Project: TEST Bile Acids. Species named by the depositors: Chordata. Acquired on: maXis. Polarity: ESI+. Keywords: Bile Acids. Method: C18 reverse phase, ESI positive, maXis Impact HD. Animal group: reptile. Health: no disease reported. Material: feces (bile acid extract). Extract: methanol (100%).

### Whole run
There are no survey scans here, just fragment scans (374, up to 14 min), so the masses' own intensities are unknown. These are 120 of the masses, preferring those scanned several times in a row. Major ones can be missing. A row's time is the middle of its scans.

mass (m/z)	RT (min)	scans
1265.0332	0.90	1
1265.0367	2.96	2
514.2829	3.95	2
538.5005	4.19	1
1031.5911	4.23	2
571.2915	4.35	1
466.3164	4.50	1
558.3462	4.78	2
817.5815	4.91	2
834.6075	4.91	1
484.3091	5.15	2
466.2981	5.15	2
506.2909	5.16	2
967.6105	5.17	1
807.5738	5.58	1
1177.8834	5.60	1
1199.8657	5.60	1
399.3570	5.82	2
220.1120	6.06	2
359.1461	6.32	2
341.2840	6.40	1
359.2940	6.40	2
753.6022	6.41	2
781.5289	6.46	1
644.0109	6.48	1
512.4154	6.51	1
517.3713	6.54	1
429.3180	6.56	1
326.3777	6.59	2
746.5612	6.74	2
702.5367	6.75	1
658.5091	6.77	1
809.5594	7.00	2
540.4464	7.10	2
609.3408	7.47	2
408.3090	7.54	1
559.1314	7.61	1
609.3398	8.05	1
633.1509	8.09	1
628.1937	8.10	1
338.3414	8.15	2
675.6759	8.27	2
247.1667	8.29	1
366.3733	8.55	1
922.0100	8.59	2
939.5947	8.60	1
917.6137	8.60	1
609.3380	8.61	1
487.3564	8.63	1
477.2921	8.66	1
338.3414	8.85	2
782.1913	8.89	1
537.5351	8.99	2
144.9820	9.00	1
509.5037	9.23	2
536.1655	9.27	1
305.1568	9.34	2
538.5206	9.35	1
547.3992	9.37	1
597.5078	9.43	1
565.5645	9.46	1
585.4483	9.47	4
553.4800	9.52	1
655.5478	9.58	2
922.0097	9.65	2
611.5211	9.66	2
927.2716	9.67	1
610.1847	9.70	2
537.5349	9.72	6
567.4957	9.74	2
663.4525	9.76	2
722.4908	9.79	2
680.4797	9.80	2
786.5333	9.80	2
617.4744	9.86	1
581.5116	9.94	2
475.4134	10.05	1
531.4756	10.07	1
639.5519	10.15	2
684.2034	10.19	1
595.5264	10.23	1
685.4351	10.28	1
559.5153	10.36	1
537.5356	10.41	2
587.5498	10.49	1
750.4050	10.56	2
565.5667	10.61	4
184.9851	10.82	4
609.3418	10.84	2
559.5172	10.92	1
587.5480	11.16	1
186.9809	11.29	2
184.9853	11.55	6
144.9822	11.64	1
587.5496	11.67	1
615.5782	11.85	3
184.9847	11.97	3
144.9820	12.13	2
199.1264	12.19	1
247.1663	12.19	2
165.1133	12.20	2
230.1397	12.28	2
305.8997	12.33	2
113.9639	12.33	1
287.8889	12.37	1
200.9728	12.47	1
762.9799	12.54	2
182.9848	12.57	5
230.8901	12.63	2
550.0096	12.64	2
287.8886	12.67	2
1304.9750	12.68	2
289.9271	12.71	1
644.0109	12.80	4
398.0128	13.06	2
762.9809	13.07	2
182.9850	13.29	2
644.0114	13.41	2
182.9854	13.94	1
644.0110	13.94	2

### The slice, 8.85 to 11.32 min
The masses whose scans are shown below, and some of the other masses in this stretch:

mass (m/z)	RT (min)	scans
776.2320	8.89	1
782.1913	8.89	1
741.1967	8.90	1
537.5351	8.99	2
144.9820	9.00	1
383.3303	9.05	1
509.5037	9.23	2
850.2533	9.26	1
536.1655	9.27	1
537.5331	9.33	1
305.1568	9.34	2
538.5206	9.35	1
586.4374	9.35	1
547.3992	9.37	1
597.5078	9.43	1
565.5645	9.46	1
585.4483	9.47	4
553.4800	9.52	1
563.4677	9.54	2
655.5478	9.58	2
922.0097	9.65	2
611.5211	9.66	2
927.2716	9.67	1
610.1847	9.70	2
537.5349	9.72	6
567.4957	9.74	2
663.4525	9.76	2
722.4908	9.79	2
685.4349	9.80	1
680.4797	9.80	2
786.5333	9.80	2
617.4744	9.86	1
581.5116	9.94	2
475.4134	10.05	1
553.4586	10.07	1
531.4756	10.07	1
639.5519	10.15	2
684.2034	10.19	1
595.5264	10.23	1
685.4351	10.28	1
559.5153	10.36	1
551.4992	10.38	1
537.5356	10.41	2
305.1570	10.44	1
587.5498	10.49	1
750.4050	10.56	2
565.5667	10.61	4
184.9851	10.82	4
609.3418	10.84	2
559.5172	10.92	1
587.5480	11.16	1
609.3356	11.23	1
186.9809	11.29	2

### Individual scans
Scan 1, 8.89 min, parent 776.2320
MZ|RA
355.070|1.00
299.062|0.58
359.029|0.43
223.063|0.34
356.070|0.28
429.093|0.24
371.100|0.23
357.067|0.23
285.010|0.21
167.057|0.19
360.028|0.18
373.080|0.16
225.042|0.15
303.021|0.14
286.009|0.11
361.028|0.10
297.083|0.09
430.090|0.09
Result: Likely siloxane background ion.

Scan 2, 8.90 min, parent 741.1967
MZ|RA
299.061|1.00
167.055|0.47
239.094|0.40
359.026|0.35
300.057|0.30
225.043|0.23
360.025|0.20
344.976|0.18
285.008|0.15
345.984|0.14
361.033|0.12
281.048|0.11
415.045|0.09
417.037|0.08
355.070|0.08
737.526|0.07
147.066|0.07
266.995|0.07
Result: By mass alone: 147.066 C7H7N4+. No confident formula. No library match.

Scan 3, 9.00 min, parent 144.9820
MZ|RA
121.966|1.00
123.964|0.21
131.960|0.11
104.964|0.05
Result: Likely inorganic or metal-containing ion.

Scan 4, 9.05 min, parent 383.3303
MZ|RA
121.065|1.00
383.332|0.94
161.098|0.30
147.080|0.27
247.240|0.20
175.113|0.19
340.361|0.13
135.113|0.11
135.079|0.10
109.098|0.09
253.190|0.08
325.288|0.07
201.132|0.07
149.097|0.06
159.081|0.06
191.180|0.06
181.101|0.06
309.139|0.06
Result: Ion C27H43O+, likely [M+H]+ of C27H42O; structure open. A better scan would help confirm this.
Structure candidates for C27H42O [M+H]+, most likely first: 33% CC(C)CCCC(C)C1CCC2C3=CC=C4CC(=O)CCC4(C)C3CCC21C; 6% Cholest-4,6-Dien-3-One, CC(C)CCCC(C)C1CCC2C3C=CC4=CC(=O)CCC4(C)C3CCC12C; 4% CC(C)CCCC(C)C1CCC2C3=CC=C4CC(O)=CCC4(C)C3CCC21C; 4% CC(C)CCCC(C)C1CCC2C3=CC=C4C=C(O)CCC4(C)C3CCC21C; 53% none of these
Peak formulas, by exact mass: 121.065: C8H9O+; 147.080: C10H11O+; 149.097: C10H13O+; 159.081: C11H11O+; 181.101: C14H13+; 325.288: C24H37+ (C3H6O lost); 383.332: C27H43O+ precursor

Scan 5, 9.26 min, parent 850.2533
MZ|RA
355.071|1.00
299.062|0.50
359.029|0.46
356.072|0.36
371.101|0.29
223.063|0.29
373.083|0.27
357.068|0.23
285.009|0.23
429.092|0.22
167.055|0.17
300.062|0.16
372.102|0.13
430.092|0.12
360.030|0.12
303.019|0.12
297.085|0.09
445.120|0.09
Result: Likely siloxane background ion.

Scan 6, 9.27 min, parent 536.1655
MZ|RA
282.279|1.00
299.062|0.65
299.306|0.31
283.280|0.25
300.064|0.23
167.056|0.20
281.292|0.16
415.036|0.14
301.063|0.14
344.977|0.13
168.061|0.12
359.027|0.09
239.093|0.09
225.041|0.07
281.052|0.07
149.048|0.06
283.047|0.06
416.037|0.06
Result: Likely siloxane background ion.

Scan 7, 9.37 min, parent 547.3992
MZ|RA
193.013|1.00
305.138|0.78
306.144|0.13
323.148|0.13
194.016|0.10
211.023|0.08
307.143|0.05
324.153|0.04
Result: Ion C33H55O6+, likely [M+H]+ of C33H54O6; structure open.
Structure candidates for C33H54O6 [M+H]+, most likely first: 27% Tris(2-ethylhexyl)trimellitate, CCCCC(CC)COC(=O)c1ccc(C(=O)OCC(CC)CCCC)c(C(=O)OCC(CC)CCCC)c1; 19% trioctyl benzene-1,2,4-tricarboxylate, CCCCCCCCOC(=O)c1ccc(C(=O)OCCCCCCCC)c(C(=O)OCCCCCCCC)c1; 5% tris(6-methylheptyl) benzene-1,2,4-tricarboxylate, CC(C)CCCCCOC(=O)c1ccc(C(=O)OCCCCCC(C)C)c(C(=O)OCCCCCC(C)C)c1; 4% trioctan-2-yl benzene-1,2,4-tricarboxylate, CCCCCCC(C)OC(=O)c1ccc(C(=O)OC(C)CCCCCC)c(C(=O)OC(C)CCCCCC)c1; 45% none of these
Peak formulas, by exact mass: 193.013: C9H5O5+; 211.023: C9H7O6+; 305.138: C17H21O5+; 323.148: C17H23O6+

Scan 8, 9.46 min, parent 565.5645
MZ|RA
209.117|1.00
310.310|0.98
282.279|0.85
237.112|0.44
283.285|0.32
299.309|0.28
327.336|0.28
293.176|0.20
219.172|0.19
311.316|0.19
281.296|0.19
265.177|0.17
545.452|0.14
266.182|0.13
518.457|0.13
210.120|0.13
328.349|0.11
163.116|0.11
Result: Composition C36H73N2O2+; not identified further. A better scan would help confirm this. Some main peaks are unassigned, so the spectrum may be mixed.

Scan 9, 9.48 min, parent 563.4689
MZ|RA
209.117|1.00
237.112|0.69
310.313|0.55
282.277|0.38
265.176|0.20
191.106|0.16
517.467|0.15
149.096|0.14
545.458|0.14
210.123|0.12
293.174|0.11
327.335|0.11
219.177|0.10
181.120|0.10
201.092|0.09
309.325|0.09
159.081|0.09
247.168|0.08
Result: Tentative composition C35H63O5+.
Peak formulas, by exact mass: 149.096: C10H13O+; 159.081: C11H11O+; 191.106: C12H15O2+; 209.117: C12H17O3+; 237.112: C13H17O4+; 247.168: C16H23O2+; 293.174: C17H25O4+; 545.458: C35H61O4+ (H2O lost)

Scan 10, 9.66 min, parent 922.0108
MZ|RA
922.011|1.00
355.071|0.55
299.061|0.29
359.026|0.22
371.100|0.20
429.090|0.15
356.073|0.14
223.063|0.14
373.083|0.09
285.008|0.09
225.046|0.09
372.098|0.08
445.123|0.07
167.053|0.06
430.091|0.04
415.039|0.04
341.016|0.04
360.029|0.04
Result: Likely siloxane background ion.

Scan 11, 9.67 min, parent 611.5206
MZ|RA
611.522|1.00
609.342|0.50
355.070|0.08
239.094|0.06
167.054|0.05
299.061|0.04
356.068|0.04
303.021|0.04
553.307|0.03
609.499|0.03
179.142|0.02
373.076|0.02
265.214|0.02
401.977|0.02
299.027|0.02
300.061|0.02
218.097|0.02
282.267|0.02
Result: Likely siloxane background ion. A better scan would help confirm this.

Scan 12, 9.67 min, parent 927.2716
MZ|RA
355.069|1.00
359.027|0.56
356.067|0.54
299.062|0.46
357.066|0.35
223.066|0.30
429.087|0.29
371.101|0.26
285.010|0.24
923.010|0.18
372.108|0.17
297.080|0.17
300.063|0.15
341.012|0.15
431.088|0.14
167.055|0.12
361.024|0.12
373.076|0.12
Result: Likely siloxane background ion.

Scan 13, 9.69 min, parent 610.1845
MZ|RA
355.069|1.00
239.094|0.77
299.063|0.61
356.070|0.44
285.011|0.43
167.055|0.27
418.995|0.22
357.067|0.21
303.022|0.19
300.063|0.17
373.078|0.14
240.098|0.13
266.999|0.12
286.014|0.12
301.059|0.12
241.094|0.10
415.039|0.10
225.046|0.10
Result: Likely siloxane background ion.

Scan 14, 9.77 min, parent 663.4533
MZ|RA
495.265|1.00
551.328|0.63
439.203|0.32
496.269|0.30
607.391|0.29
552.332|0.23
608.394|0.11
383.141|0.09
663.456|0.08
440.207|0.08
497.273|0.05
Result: [M+H]+ of Tris(2,4-di-tert-butylphenyl)phosphate (C42H63O4P); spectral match. CC(C)(C)c1ccc(OP(=O)(Oc2ccc(C(C)(C)C)cc2C(C)(C)C)Oc2ccc(C(C)(C)C)cc2C(C)(C)C)c(C(C)(C)C)c1.
Peak formulas, by exact mass: 383.141: C22H24O4P+; 439.203: C26H32O4P+; 495.265: C30H40O4P+; 551.328: C34H48O4P+; 607.391: C38H56O4P+ (C4H8 lost); 663.456: C42H64O4P+ precursor

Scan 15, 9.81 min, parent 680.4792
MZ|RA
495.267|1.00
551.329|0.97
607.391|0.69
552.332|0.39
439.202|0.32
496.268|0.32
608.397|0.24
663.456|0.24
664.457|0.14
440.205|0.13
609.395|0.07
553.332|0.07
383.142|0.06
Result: Elutes with scan 14, and the two masses fit one molecule, C42H63O4P, as [M+H]+ there and [M+NH4]+ here. Likely Tris(2,4-di-tert-butylphenyl)phosphate, CC(C)(C)c1ccc(OP(=O)(Oc2ccc(C(C)(C)C)cc2C(C)(C)C)Oc2ccc(C(C)(C)C)cc2C(C)(C)C)c(C(C)(C)C)c1 (C42H63O4P, [M+NH4]+).
Structure candidates for C42H63O4P [M+NH4]+, most likely first: 80% Tris(2,4-di-tert-butylphenyl)phosphate, CC(C)(C)c1ccc(OP(=O)(Oc2ccc(C(C)(C)C)cc2C(C)(C)C)Oc2ccc(C(C)(C)C)cc2C(C)(C)C)c(C(C)(C)C)c1; 20% none of these
Peak formulas, by exact mass: 439.202: C26H32O4P+; 495.267: C30H40O4P+; 551.329: C34H48O4P+; 607.391: C38H56O4P+ (C4H11N lost)

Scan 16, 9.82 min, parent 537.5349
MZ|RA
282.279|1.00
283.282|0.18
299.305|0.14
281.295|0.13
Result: [M+H]+ of C34H68N2O2; a weak lead is N-[2-(hexadecanoylamino)ethyl]hexadecanamide, CCCCCCCCCCCCCCCC(=O)NCCNC(=O)CCCCCCCCCCCCCCC or something close to it.
Peak formulas, by exact mass: 281.295: C18H37N2+; 282.279: C18H36NO+; 299.305: C18H39N2O+

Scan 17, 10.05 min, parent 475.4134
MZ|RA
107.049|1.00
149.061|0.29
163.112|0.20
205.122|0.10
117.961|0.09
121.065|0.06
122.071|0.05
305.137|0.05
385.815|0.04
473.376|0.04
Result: [M+H]+ of C31H54O3; a weak lead is octadecyl 3-(3-tert-butyl-4-hydroxyphenyl)propanoate, CCCCCCCCCCCCCCCCCCOC(=O)CCc1ccc(O)c(C(C)(C)C)c1 or something close to it. Likely class: Fatty Acyls.
Peak formulas, by exact mass: 107.049: C7H7O+; 121.065: C8H9O+; 163.112: C11H15O+; 205.122: C13H17O2+

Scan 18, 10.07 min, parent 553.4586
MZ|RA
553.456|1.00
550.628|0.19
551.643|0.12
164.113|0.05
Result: Composition C35H62NaO3+; not identified further. Another ion of the same compound would help confirm this.

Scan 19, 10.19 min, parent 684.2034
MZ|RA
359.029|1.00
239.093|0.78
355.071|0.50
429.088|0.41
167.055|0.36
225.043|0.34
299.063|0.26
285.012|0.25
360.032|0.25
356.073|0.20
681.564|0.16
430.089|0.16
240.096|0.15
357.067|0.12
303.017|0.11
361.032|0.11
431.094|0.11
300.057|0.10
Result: Likely siloxane background ion.

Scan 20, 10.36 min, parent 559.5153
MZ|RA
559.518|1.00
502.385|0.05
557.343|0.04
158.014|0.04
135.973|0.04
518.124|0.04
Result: Composition C34H68N2NaO2+; not identified further. Another ion of the same compound would help confirm this.

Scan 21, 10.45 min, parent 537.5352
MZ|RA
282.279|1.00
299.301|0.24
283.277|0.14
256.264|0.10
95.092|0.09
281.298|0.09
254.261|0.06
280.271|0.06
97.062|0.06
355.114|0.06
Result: [M+H]+ of C34H68N2O2; a weak lead is N-[2-(hexadecanoylamino)ethyl]hexadecanamide, CCCCCCCCCCCCCCCC(=O)NCCNC(=O)CCCCCCCCCCCCCCC or something close to it. A better scan would help confirm this.
Peak formulas, by exact mass: 256.264: C16H34NO+; 282.279: C18H36NO+

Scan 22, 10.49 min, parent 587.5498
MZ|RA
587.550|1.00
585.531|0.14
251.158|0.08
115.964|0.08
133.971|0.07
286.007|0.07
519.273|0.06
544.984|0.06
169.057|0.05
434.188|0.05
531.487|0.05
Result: Composition C36H72N2NaO2+; not identified further. Another ion of the same compound would help confirm this.

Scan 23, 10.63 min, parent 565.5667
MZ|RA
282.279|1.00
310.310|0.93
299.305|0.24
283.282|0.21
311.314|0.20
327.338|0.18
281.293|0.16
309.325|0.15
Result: Likely N-[2-(hexadecanoylamino)ethyl]octadecanamide, CCCCCCCCCCCCCCCCCC(=O)NCCNC(=O)CCCCCCCCCCCCCCC or a close isomer (C36H72N2O2, [M+H]+). Likely class: Fatty Acyls.
Peak formulas, by exact mass: 282.279: C18H36NO+; 299.305: C18H39N2O+; 309.325: C20H41N2+; 310.310: C20H40NO+; 327.338: C20H43N2O+

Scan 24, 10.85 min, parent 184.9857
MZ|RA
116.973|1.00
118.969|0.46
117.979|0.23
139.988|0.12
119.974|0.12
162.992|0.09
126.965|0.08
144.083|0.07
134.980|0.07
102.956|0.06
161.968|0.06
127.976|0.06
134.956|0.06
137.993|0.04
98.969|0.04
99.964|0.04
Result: Likely inorganic or metal-containing ion.

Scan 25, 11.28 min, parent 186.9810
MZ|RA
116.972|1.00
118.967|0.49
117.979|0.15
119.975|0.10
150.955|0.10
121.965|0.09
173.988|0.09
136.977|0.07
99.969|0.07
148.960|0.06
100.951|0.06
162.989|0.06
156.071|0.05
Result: Likely inorganic or metal-containing ion.

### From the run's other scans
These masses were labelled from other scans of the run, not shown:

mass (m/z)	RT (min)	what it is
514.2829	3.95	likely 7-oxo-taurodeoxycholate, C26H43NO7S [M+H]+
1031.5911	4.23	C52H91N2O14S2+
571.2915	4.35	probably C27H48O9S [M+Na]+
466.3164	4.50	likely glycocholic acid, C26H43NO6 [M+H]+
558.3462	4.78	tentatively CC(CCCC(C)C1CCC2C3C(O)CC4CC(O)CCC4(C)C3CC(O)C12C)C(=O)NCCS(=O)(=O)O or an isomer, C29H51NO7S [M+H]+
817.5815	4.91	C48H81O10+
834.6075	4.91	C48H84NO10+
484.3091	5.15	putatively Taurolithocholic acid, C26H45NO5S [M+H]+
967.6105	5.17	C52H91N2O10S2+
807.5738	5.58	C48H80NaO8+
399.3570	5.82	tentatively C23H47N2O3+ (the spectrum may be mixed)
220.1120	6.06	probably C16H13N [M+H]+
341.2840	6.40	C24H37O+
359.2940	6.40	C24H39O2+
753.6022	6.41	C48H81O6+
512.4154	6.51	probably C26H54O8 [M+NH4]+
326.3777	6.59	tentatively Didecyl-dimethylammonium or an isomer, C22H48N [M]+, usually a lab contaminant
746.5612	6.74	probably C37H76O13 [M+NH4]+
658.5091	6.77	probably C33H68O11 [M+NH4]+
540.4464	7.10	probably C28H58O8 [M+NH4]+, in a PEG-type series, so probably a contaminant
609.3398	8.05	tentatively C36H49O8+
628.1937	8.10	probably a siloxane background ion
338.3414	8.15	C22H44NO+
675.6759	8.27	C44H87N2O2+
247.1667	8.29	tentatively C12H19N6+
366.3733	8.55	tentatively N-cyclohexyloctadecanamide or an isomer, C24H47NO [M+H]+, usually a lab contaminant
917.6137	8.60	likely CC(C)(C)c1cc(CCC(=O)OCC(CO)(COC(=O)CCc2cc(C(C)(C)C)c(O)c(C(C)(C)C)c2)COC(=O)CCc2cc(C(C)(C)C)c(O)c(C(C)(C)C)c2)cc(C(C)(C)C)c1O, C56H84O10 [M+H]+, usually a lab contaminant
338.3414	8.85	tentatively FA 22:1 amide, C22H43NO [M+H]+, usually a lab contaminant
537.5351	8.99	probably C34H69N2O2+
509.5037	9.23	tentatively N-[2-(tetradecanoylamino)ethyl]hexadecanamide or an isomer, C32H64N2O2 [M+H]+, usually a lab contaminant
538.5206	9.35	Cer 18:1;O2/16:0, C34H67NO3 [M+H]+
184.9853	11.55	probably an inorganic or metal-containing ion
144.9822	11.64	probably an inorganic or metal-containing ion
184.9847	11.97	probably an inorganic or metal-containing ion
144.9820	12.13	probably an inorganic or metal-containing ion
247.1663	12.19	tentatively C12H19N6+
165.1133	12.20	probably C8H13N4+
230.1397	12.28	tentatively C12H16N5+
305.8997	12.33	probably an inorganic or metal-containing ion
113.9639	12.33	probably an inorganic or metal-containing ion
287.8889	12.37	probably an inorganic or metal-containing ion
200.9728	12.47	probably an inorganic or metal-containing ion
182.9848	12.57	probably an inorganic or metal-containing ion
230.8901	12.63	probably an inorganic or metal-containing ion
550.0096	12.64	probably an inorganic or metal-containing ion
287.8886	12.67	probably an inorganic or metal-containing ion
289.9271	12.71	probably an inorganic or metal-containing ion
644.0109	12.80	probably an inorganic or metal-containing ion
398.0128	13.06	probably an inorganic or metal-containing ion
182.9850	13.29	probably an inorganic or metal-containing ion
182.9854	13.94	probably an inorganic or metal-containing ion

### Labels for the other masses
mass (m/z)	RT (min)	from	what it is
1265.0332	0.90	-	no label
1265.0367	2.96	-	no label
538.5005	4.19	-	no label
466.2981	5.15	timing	probably [M+H-H2O]+ of the molecule that gives 484.3091 (putatively Taurolithocholic acid)
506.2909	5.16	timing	probably [M+Na]+ of the molecule that gives 484.3091 (putatively Taurolithocholic acid)
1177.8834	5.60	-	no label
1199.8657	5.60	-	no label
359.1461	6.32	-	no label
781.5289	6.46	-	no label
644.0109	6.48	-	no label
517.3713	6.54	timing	probably [M+Na]+ of the molecule that gives 512.4154 (C26H54O8)
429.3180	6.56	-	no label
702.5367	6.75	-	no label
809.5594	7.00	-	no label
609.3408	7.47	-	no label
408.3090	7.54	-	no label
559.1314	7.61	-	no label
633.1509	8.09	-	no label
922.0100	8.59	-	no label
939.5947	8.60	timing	probably [M+Na]+ of the molecule that gives 917.6137 (C56H84O10), usually a lab contaminant
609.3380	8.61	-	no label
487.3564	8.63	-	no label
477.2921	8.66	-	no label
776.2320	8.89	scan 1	probably a siloxane background ion
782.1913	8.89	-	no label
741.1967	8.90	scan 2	no label
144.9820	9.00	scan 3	probably an inorganic or metal-containing ion
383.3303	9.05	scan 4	probably C27H42O [M+H]+
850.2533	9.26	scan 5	probably a siloxane background ion
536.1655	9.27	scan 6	probably a siloxane background ion
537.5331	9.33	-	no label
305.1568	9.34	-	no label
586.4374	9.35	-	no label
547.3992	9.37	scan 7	probably C33H54O6 [M+H]+
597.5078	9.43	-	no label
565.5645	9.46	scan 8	probably C36H73N2O2+ (the spectrum may be mixed)
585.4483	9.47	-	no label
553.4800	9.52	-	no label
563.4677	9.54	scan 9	tentatively C35H63O5+
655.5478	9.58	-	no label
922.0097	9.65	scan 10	probably a siloxane background ion
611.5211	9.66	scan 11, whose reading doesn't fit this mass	no label
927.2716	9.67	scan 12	probably a siloxane background ion
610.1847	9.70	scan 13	probably a siloxane background ion
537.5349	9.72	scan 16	tentatively N-[2-(hexadecanoylamino)ethyl]hexadecanamide or an isomer, C34H68N2O2 [M+H]+, usually a lab contaminant
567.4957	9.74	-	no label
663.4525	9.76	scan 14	putatively Tris(2,4-di-tert-butylphenyl)phosphate, C42H63O4P [M+H]+, usually a lab contaminant
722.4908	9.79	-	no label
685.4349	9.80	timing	probably [M+Na]+ of the molecule that gives 663.4525 (putatively Tris(2,4-di-tert-butylphenyl)phosphate), usually a lab contaminant
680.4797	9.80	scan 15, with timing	probably [M+NH4]+ of the molecule that gives 663.4525 (putatively Tris(2,4-di-tert-butylphenyl)phosphate), usually a lab contaminant
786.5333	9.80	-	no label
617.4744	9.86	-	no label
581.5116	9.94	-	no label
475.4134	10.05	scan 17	tentatively octadecyl 3-(3-tert-butyl-4-hydroxyphenyl)propanoate or an isomer, C31H54O3 [M+H]+, usually a lab contaminant
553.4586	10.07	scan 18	probably C35H62NaO3+
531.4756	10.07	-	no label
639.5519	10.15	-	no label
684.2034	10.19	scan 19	probably a siloxane background ion
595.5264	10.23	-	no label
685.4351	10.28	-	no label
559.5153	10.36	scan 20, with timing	probably [M+Na]+ of the molecule that gives 537.5356 (tentatively N-[2-(hexadecanoylamino)ethyl]hexadecanamide or an isomer), usually a lab contaminant
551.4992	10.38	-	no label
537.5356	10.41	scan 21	tentatively N-[2-(hexadecanoylamino)ethyl]hexadecanamide or an isomer, C34H68N2O2 [M+H]+, usually a lab contaminant
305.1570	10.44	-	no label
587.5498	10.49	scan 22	probably C36H72N2NaO2+
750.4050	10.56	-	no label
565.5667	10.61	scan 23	likely N-[2-(hexadecanoylamino)ethyl]octadecanamide or an isomer, C36H72N2O2 [M+H]+, usually a lab contaminant
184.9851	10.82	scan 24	probably an inorganic or metal-containing ion
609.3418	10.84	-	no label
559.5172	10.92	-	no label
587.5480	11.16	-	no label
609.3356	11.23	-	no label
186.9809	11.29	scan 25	probably an inorganic or metal-containing ion
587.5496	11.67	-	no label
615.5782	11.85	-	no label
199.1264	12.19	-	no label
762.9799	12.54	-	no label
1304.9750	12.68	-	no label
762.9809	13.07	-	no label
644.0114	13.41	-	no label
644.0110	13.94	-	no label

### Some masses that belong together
- At 5.15 min, 3 masses probably come from one molecule, putatively Taurolithocholic acid (C26H45NO5S): 484.3091 [M+H]+, 506.2909 [M+Na]+ and 466.2981 [M+H-H2O]+.
- At 6.51 min, 2 masses probably come from one molecule, C26H54O8: 512.4154 [M+NH4]+ and 517.3713 [M+Na]+.
- At 8.60 min, 2 masses probably come from one molecule, likely CC(C)(C)c1cc(CCC(=O)OCC(CO)(COC(=O)CCc2cc(C(C)(C)C)c(O)c(C(C)(C)C)c2)COC(=O)CCc2cc(C(C)(C)C)c(O)c(C(C)(C)C)c2)cc(C(C)(C)C)c1O (C56H84O10), usually a lab contaminant: 917.6137 [M+H]+ and 939.5947 [M+Na]+.
- At 9.76 min, 3 masses probably come from one molecule, putatively Tris(2,4-di-tert-butylphenyl)phosphate (C42H63O4P), usually a lab contaminant: 663.4525 [M+H]+, 685.4349 [M+Na]+ and 680.4797 [M+NH4]+.
- At 10.41 min, 2 masses probably come from one molecule, tentatively N-[2-(hexadecanoylamino)ethyl]hexadecanamide or an isomer (C34H68N2O2), usually a lab contaminant: 537.5356 [M+H]+ and 559.5153 [M+Na]+.